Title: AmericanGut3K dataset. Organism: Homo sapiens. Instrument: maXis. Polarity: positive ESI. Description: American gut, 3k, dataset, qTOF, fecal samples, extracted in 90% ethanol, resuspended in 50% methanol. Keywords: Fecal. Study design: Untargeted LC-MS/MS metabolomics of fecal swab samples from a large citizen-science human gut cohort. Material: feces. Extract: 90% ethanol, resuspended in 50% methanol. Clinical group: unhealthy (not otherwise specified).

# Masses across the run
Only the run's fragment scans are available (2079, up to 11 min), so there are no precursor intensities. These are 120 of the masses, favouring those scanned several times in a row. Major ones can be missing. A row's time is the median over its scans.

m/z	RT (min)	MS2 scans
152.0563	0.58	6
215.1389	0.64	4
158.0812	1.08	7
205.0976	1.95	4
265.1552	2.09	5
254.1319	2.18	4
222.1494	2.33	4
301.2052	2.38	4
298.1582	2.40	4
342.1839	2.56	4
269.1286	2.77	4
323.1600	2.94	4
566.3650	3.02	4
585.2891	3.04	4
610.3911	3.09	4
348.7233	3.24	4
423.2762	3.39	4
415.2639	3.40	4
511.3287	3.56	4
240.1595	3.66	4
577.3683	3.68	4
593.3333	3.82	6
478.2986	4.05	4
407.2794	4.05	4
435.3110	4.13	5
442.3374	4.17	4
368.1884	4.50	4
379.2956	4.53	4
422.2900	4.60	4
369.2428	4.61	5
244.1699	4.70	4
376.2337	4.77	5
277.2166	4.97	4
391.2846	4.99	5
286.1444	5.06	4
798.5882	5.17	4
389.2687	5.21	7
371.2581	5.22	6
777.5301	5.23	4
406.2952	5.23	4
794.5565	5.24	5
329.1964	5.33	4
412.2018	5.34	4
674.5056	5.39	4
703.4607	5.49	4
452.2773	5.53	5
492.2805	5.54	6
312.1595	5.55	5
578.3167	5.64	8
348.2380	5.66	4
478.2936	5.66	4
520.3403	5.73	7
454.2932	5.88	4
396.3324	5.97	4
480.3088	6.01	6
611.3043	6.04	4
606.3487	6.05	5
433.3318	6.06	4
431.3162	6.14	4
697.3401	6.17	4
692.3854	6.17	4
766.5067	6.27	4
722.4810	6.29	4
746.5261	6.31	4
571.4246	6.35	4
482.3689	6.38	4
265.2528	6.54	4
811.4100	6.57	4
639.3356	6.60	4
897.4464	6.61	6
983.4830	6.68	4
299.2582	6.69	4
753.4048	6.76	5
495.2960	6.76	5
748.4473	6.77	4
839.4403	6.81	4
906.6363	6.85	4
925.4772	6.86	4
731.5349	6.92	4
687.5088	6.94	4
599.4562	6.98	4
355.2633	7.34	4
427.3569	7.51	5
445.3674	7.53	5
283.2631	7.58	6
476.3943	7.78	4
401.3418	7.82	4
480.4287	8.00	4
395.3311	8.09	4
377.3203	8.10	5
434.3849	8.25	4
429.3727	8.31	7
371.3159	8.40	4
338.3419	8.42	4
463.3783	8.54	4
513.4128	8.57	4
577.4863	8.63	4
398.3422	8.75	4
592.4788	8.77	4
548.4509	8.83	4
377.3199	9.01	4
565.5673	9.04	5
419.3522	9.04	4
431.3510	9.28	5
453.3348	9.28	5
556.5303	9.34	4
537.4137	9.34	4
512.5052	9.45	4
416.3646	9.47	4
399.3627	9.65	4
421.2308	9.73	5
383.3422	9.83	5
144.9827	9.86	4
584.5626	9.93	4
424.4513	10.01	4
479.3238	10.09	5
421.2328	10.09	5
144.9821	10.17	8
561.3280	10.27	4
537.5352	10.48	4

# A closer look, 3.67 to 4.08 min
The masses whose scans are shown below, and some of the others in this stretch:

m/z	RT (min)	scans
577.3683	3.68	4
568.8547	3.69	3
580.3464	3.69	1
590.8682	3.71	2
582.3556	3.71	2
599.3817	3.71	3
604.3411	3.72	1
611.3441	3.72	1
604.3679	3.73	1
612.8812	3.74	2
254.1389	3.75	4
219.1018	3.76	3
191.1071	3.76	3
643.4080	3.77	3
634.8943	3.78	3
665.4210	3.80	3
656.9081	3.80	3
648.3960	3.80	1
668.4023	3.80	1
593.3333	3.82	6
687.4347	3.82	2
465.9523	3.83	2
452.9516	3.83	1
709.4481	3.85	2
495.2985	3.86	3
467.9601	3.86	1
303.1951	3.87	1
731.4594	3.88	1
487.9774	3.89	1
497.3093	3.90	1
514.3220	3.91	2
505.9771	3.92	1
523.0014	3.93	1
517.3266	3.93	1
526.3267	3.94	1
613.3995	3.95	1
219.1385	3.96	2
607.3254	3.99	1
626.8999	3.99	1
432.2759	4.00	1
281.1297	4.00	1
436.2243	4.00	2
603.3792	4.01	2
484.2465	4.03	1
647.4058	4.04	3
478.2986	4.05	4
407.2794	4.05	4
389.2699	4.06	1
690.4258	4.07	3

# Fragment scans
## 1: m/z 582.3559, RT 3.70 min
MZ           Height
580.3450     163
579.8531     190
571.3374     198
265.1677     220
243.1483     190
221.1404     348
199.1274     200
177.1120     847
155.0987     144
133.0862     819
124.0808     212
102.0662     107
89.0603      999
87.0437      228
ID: Small ions: 133.0862 C6H13O3+, 102.0662 C3H8N3O+, 89.0603 C4H9O2+, 87.0437 C4H7O2+.

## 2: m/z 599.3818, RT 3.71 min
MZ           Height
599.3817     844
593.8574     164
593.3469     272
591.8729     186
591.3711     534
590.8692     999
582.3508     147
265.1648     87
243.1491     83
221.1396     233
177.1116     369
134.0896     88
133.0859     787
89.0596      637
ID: Small ions: 133.0859 C6H13O3+, 89.0596 C4H9O2+.

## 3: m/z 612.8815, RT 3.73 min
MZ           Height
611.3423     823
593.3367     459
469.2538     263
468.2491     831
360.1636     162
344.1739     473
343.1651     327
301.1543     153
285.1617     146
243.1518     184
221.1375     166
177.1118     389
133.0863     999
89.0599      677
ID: Small ions: 133.0863 C6H13O3+, 89.0599 C4H9O2+.

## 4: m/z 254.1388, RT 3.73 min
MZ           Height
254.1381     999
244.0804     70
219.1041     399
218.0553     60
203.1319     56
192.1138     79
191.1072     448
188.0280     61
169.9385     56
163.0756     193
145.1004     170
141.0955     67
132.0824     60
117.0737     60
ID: Tentative composition C13H20NO4+.

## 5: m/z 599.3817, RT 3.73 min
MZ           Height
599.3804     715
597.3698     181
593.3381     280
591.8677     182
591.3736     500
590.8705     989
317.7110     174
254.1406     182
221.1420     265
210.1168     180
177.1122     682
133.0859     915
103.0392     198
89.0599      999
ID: Small ions: 133.0859 C6H13O3+, 103.0392 C4H7O3+, 89.0599 C4H9O2+.

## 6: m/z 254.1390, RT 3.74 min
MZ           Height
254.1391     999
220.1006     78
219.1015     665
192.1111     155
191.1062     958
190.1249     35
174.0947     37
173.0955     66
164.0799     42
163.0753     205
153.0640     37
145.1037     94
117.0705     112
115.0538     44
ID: Tentative composition C13H20NO4+. A better scan would help confirm this.
Peak formulas, by exact mass: 254.1391 C13H20NO4+ precursor | 219.1015 C13H15O3+ (loss of H2O + NH3) | 191.1062 C12H15O2+ (loss of CH5NO2) | 173.0955 C12H13O+ | 163.0753 C10H11O2+ (loss of C3H9NO2) | 117.0705 C9H9+ (loss of C4H11NO4) | 115.0538 C9H7+

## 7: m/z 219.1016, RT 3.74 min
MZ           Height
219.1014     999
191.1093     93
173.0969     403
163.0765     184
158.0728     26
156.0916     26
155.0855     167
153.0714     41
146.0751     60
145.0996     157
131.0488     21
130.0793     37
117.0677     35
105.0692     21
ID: Ion formula C13H15O3+; adduct and structure open. A better scan would help confirm this.
Peak formulas, by exact mass: 173.0969 C12H13O+ (loss of CH2O2) | 163.0765 C10H11O2+ (loss of C3H4O) | 155.0855 C12H11+ (loss of CH2O2 + H2O) | 131.0488 C9H7O+ (loss of C4H8O2) | 105.0692 C8H9+ (loss of C5H6O3)

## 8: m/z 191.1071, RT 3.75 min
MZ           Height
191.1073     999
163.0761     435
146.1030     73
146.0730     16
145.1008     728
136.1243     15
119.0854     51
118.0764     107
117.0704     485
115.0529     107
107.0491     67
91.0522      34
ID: Ion C12H15O2+, likely [M+H]+ of C12H14O2; structure open.
Peak formulas, by exact mass: 191.1073 C12H15O2+ precursor | 163.0761 C10H11O2+ (loss of C2H4) | 145.1008 C11H13+ (loss of CH2O2) | 119.0854 C9H11+ (loss of C3H4O2) | 117.0704 C9H9+ (loss of C3H6O2) | 107.0491 C7H7O+ (loss of C5H8O)

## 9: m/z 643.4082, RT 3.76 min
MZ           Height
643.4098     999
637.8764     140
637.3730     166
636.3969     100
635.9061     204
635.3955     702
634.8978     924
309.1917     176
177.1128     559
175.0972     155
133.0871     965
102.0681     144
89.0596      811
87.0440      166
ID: Small ions: 89.0596 C4H9O2+, 87.0440 C4H7O2+.

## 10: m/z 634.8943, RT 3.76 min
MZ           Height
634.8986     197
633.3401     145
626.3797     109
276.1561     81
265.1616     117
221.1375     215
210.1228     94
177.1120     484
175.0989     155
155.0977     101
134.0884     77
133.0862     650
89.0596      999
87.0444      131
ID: Small ions: 133.0862 C6H13O3+, 89.0596 C4H9O2+, 87.0444 C4H7O2+.

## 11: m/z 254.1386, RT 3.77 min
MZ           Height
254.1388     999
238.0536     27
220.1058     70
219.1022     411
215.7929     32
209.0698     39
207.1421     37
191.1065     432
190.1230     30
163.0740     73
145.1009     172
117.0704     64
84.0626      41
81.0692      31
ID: Tentative composition C13H20NO4+. A better scan would help confirm this.
Peak formulas, by exact mass: 254.1388 C13H20NO4+ precursor | 219.1022 C13H15O3+ (loss of H2O + NH3) | 191.1065 C12H15O2+ (loss of CH5NO2) | 190.1230 C12H16NO+ (loss of CH2O2 + H2O) | 145.1009 C11H13+ (loss of C2H7NO4) | 117.0704 C9H9+ (loss of C4H11NO4) | 81.0692 C6H9+ (loss of C7H11NO4)

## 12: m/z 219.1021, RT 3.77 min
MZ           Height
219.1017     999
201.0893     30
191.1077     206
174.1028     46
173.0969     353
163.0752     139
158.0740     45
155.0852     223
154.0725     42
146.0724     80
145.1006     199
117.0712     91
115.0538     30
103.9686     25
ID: Ion C13H15O3+, likely [M+H]+ of C13H14O3; structure open. A better scan would help confirm this.
Peak formulas, by exact mass: 219.1017 C13H15O3+ precursor | 191.1077 C12H15O2+ (loss of CO) | 173.0969 C12H13O+ (loss of CH2O2) | 163.0752 C10H11O2+ (loss of C3H4O) | 155.0852 C12H11+ (loss of CH2O2 + H2O) | 146.0724 C10H10O+• | 145.1006 C11H13+ (loss of C2H2O3) | 115.0538 C9H7+ (loss of C4H8O3)
Structure candidates for C13H14O3 [M+H]+, most likely first: 2-(2-methyl-3-oxo-1,2-dihydroinden-5-yl)propanoic acid, CC1Cc2ccc(C(C)C(=O)O)cc2C1=O, p=11% | something else, p=89%

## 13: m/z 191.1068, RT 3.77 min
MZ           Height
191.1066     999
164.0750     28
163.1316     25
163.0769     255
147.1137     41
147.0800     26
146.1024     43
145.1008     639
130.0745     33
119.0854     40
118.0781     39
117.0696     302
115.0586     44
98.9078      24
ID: Ion formula C12H15O2+; adduct and structure open. A better scan would help confirm this.
Peak formulas, by exact mass: 191.1066 C12H15O2+ precursor | 147.0800 C10H11O+ (loss of C2H4O) | 145.1008 C11H13+ (loss of CH2O2) | 119.0854 C9H11+ (loss of C3H4O2) | 117.0696 C9H9+ (loss of C3H6O2)

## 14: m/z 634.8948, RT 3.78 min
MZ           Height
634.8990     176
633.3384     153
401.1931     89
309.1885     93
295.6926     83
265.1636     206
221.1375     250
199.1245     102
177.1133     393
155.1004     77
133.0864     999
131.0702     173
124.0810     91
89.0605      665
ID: Small ions: 133.0864 C6H13O3+, 89.0605 C4H9O2+.

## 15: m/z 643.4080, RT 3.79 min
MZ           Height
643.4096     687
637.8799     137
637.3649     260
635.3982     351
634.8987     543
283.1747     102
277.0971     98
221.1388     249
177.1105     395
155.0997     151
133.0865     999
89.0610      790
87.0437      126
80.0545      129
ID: Small ions: 133.0865 C6H13O3+, 87.0437 C4H7O2+.

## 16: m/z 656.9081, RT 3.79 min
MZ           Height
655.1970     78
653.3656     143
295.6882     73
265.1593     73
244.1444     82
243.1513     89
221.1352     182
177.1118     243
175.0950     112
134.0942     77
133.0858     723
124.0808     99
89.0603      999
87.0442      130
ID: Small ions: 133.0858 C6H13O3+, 89.0603 C4H9O2+, 87.0442 C4H7O2+.

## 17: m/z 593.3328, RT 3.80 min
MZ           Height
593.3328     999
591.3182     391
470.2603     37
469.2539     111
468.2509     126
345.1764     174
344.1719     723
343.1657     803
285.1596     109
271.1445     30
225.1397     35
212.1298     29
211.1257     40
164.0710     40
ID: Ion C33H45N4O6+, likely [M+H]+ of C33H44N4O6; structure open.

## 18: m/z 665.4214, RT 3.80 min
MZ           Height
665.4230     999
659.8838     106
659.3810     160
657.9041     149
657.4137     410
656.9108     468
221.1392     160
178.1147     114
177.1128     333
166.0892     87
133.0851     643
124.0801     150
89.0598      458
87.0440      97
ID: Tentative composition C32H66KO11+. A better scan would help confirm this.

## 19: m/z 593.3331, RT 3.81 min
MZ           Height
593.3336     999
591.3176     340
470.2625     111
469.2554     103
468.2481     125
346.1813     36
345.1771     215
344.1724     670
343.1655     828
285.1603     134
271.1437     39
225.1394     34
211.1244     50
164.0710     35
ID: Ion C33H45N4O6+, likely [M+H]+ of C33H44N4O6; structure open.

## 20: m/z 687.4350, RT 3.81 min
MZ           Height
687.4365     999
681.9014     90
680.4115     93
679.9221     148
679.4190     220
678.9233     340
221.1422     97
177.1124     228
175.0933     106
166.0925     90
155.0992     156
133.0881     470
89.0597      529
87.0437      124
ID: Small ions: 89.0597 C4H9O2+, 87.0437 C4H7O2+.

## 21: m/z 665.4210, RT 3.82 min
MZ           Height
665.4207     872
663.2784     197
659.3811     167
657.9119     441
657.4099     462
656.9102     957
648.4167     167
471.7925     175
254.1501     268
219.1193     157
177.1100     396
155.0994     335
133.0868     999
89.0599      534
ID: Small ions: 133.0868 C6H13O3+, 89.0599 C4H9O2+.

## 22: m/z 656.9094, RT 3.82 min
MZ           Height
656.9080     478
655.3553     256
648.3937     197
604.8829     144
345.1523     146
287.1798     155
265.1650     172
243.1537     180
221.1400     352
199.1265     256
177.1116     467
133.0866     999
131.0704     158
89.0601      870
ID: Small ions: 133.0866 C6H13O3+, 131.0704 C6H11O3+, 89.0601 C4H9O2+.

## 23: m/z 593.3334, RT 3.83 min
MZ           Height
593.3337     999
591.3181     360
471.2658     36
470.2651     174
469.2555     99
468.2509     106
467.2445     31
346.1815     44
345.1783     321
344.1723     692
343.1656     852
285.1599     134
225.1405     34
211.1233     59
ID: Ion C33H45N4O6+, likely [M+H]+ of C33H44N4O6; structure open. Class: Tetrapyrroles and derivatives.
Peak formulas, by exact mass: 593.3337 C33H45N4O6+ precursor | 470.2651 C26H36N3O5+ (loss of C7H9NO) | 468.2509 C26H34N3O5+ (loss of C7H11NO) | 343.1656 C19H23N2O4+ | 285.1599 C17H21N2O2+ | 211.1233 C14H15N2+
Structure candidates for C33H44N4O6 [M+H]+, most likely first: CCC1=C(C)C(=O)NC1CC1=NC(=Cc2[nH]c(CC3NC(=O)C(CC)C3C)c(C)c2CCC(=O)O)C(CCC(=O)O)=C1C (in silico), p=12% | CCC=C(C)C(Cc1[nH]c(C=C2N=C(CC3NC(=O)C(C)=C3CC)C(C)=C2CCC(=O)O)c(CCC(=O)O)c1C)NC=O, p=4% | something else, p=84%

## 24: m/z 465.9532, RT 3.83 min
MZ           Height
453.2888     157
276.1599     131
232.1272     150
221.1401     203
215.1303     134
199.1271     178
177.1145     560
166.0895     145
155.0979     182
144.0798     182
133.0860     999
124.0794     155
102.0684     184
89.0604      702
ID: Small ions: 133.0860 C6H13O3+, 89.0604 C4H9O2+.

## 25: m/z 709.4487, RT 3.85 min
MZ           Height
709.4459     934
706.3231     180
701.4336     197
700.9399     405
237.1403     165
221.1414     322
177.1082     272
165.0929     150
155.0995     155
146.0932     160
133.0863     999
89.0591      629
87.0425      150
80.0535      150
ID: Tentative composition C34H65N2O13+. This ion alone may not settle the call.

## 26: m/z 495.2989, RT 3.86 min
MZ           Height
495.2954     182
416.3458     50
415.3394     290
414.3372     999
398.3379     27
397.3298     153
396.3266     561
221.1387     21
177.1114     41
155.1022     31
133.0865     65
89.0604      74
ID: Small ions: 133.0865 C6H13O3+, 89.0604 C4H9O2+.

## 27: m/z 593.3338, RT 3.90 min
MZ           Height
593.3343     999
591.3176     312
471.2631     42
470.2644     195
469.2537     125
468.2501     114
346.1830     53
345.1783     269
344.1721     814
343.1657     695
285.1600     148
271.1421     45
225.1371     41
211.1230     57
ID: Ion C33H45N4O6+, likely [M+H]+ of C33H44N4O6; structure open.

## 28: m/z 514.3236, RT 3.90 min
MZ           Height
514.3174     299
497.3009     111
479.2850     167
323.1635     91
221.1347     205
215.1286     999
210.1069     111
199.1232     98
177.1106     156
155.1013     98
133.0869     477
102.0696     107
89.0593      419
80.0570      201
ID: Ion C23H48NO11+, likely [M+NH4]+ of C23H44O11; structure open. A better scan would help confirm this.
Peak formulas, by exact mass: 514.3174 C23H48NO11+ precursor | 479.2850 C23H43O10+ (loss of H2O + NH3) | 215.1286 C11H19O4+ | 133.0869 C6H13O3+ | 89.0593 C4H9O2+
Structure candidates for C23H44O11 [M+NH4]+, most likely first: O=C(O)CCCCCCCC(=O)OCCOCCOCCOCCOCCOCCOCCO (in silico), p=15% | something else, p=85%

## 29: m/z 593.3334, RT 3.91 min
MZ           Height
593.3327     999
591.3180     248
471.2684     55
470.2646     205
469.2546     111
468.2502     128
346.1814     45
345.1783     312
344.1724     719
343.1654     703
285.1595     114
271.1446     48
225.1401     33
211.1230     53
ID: Ion C33H45N4O6+, likely [M+H]+ of C33H44N4O6; structure open. Class: Tetrapyrroles and derivatives.
Peak formulas, by exact mass: 593.3327 C33H45N4O6+ precursor | 470.2646 C26H36N3O5+ (loss of C7H9NO) | 468.2502 C26H34N3O5+ (loss of C7H11NO) | 343.1654 C19H23N2O4+ | 285.1595 C17H21N2O2+ | 271.1446 C16H19N2O2+ | 225.1401 C15H17N2+ | 211.1230 C14H15N2+
Structure candidates for C33H44N4O6 [M+H]+, most likely first: CCC1=C(C)C(=O)NC1CC1=NC(=Cc2[nH]c(CC3NC(=O)C(CC)C3C)c(C)c2CCC(=O)O)C(CCC(=O)O)=C1C (in silico), p=12% | CCC=C(C)C(Cc1[nH]c(C=C2N=C(CC3NC(=O)C(C)=C3CC)C(C)=C2CCC(=O)O)c(CCC(=O)O)c1C)NC=O, p=4% | something else, p=84%

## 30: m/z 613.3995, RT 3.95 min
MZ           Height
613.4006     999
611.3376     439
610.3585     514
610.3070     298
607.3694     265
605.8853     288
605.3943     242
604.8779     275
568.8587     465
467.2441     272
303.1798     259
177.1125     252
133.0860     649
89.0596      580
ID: Small ions: 133.0860 C6H13O3+, 89.0596 C4H9O2+.

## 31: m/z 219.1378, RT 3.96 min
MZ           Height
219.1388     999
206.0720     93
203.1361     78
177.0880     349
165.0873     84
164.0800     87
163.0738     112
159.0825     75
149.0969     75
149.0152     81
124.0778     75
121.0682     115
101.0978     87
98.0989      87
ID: Tentative composition C14H19O2+. This spectrum alone may not be enough to confirm it.

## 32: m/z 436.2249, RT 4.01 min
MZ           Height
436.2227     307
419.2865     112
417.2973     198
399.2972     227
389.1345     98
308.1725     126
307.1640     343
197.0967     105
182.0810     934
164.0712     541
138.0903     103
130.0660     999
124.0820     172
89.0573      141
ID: Tentative composition C25H30N3O4+. A better scan would help confirm this.
Peak formulas, by exact mass: 436.2227 C25H30N3O4+ precursor | 308.1725 C16H24N2O4+• | 197.0967 C14H13O+ | 182.0810 C9H12NO3+ | 164.0712 C9H10NO2+ | 130.0660 C9H8N+

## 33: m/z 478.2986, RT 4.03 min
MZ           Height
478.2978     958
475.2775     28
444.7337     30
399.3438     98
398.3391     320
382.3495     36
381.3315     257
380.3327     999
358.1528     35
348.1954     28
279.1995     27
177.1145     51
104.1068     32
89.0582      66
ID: Tentative composition C27H44NO4S+. Class: Steroids and steroid derivatives.
Peak formulas, by exact mass: 478.2978 C27H44NO4S+ precursor | 380.3327 C27H42N+ (loss of H2O4S)

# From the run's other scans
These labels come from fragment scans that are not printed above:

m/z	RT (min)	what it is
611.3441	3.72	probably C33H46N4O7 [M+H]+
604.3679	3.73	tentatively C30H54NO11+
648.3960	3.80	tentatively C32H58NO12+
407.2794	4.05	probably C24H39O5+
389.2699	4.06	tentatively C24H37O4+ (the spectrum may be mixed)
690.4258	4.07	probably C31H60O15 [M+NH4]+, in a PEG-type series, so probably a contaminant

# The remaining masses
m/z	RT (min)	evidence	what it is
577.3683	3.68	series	likely an ethoxylated polymer, in a series with steps of C2H4O
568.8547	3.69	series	likely an ethoxylated polymer, in a series with steps of C2H4O
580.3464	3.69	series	likely an ethoxylated polymer, in a series with steps of C2H4O
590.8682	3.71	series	likely an ethoxylated polymer, in a series with steps of C2H4O
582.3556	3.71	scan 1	unknown
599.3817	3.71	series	likely an ethoxylated polymer, in a series with steps of C2H4O
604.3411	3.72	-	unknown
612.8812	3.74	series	likely an ethoxylated polymer, in a series with steps of C2H4O
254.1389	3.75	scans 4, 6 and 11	tentatively C13H20NO4+
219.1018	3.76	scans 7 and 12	probably C13H14O3 [M+H]+
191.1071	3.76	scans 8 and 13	probably C12H14O2 [M+H]+
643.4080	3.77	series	likely an ethoxylated polymer, in a series with steps of C2H4O
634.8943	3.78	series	likely an ethoxylated polymer, in a series with steps of C2H4O
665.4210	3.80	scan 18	tentatively C32H66KO11+, in a PEG-type series, so probably a contaminant
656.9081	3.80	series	likely an ethoxylated polymer, in a series with steps of C2H4O
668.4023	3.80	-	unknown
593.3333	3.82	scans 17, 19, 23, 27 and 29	probably C33H44N4O6 [M+H]+
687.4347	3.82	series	likely an ethoxylated polymer, in a series with steps of C2H4O
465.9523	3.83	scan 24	unknown
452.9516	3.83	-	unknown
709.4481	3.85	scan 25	tentatively C34H65N2O13+
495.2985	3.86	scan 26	unknown
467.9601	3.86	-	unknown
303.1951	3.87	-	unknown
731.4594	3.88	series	likely an ethoxylated polymer, in a series with steps of C2H4O
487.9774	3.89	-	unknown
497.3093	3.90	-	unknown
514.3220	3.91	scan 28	probably C23H44O11 [M+NH4]+
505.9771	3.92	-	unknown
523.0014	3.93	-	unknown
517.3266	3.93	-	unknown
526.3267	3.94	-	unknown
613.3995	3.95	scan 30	unknown
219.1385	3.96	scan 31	tentatively C14H19O2+
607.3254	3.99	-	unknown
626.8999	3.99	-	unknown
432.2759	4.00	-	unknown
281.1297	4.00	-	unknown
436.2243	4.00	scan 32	tentatively C25H30N3O4+
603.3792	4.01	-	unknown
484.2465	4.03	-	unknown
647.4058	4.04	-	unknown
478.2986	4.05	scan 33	tentatively C27H44NO4S+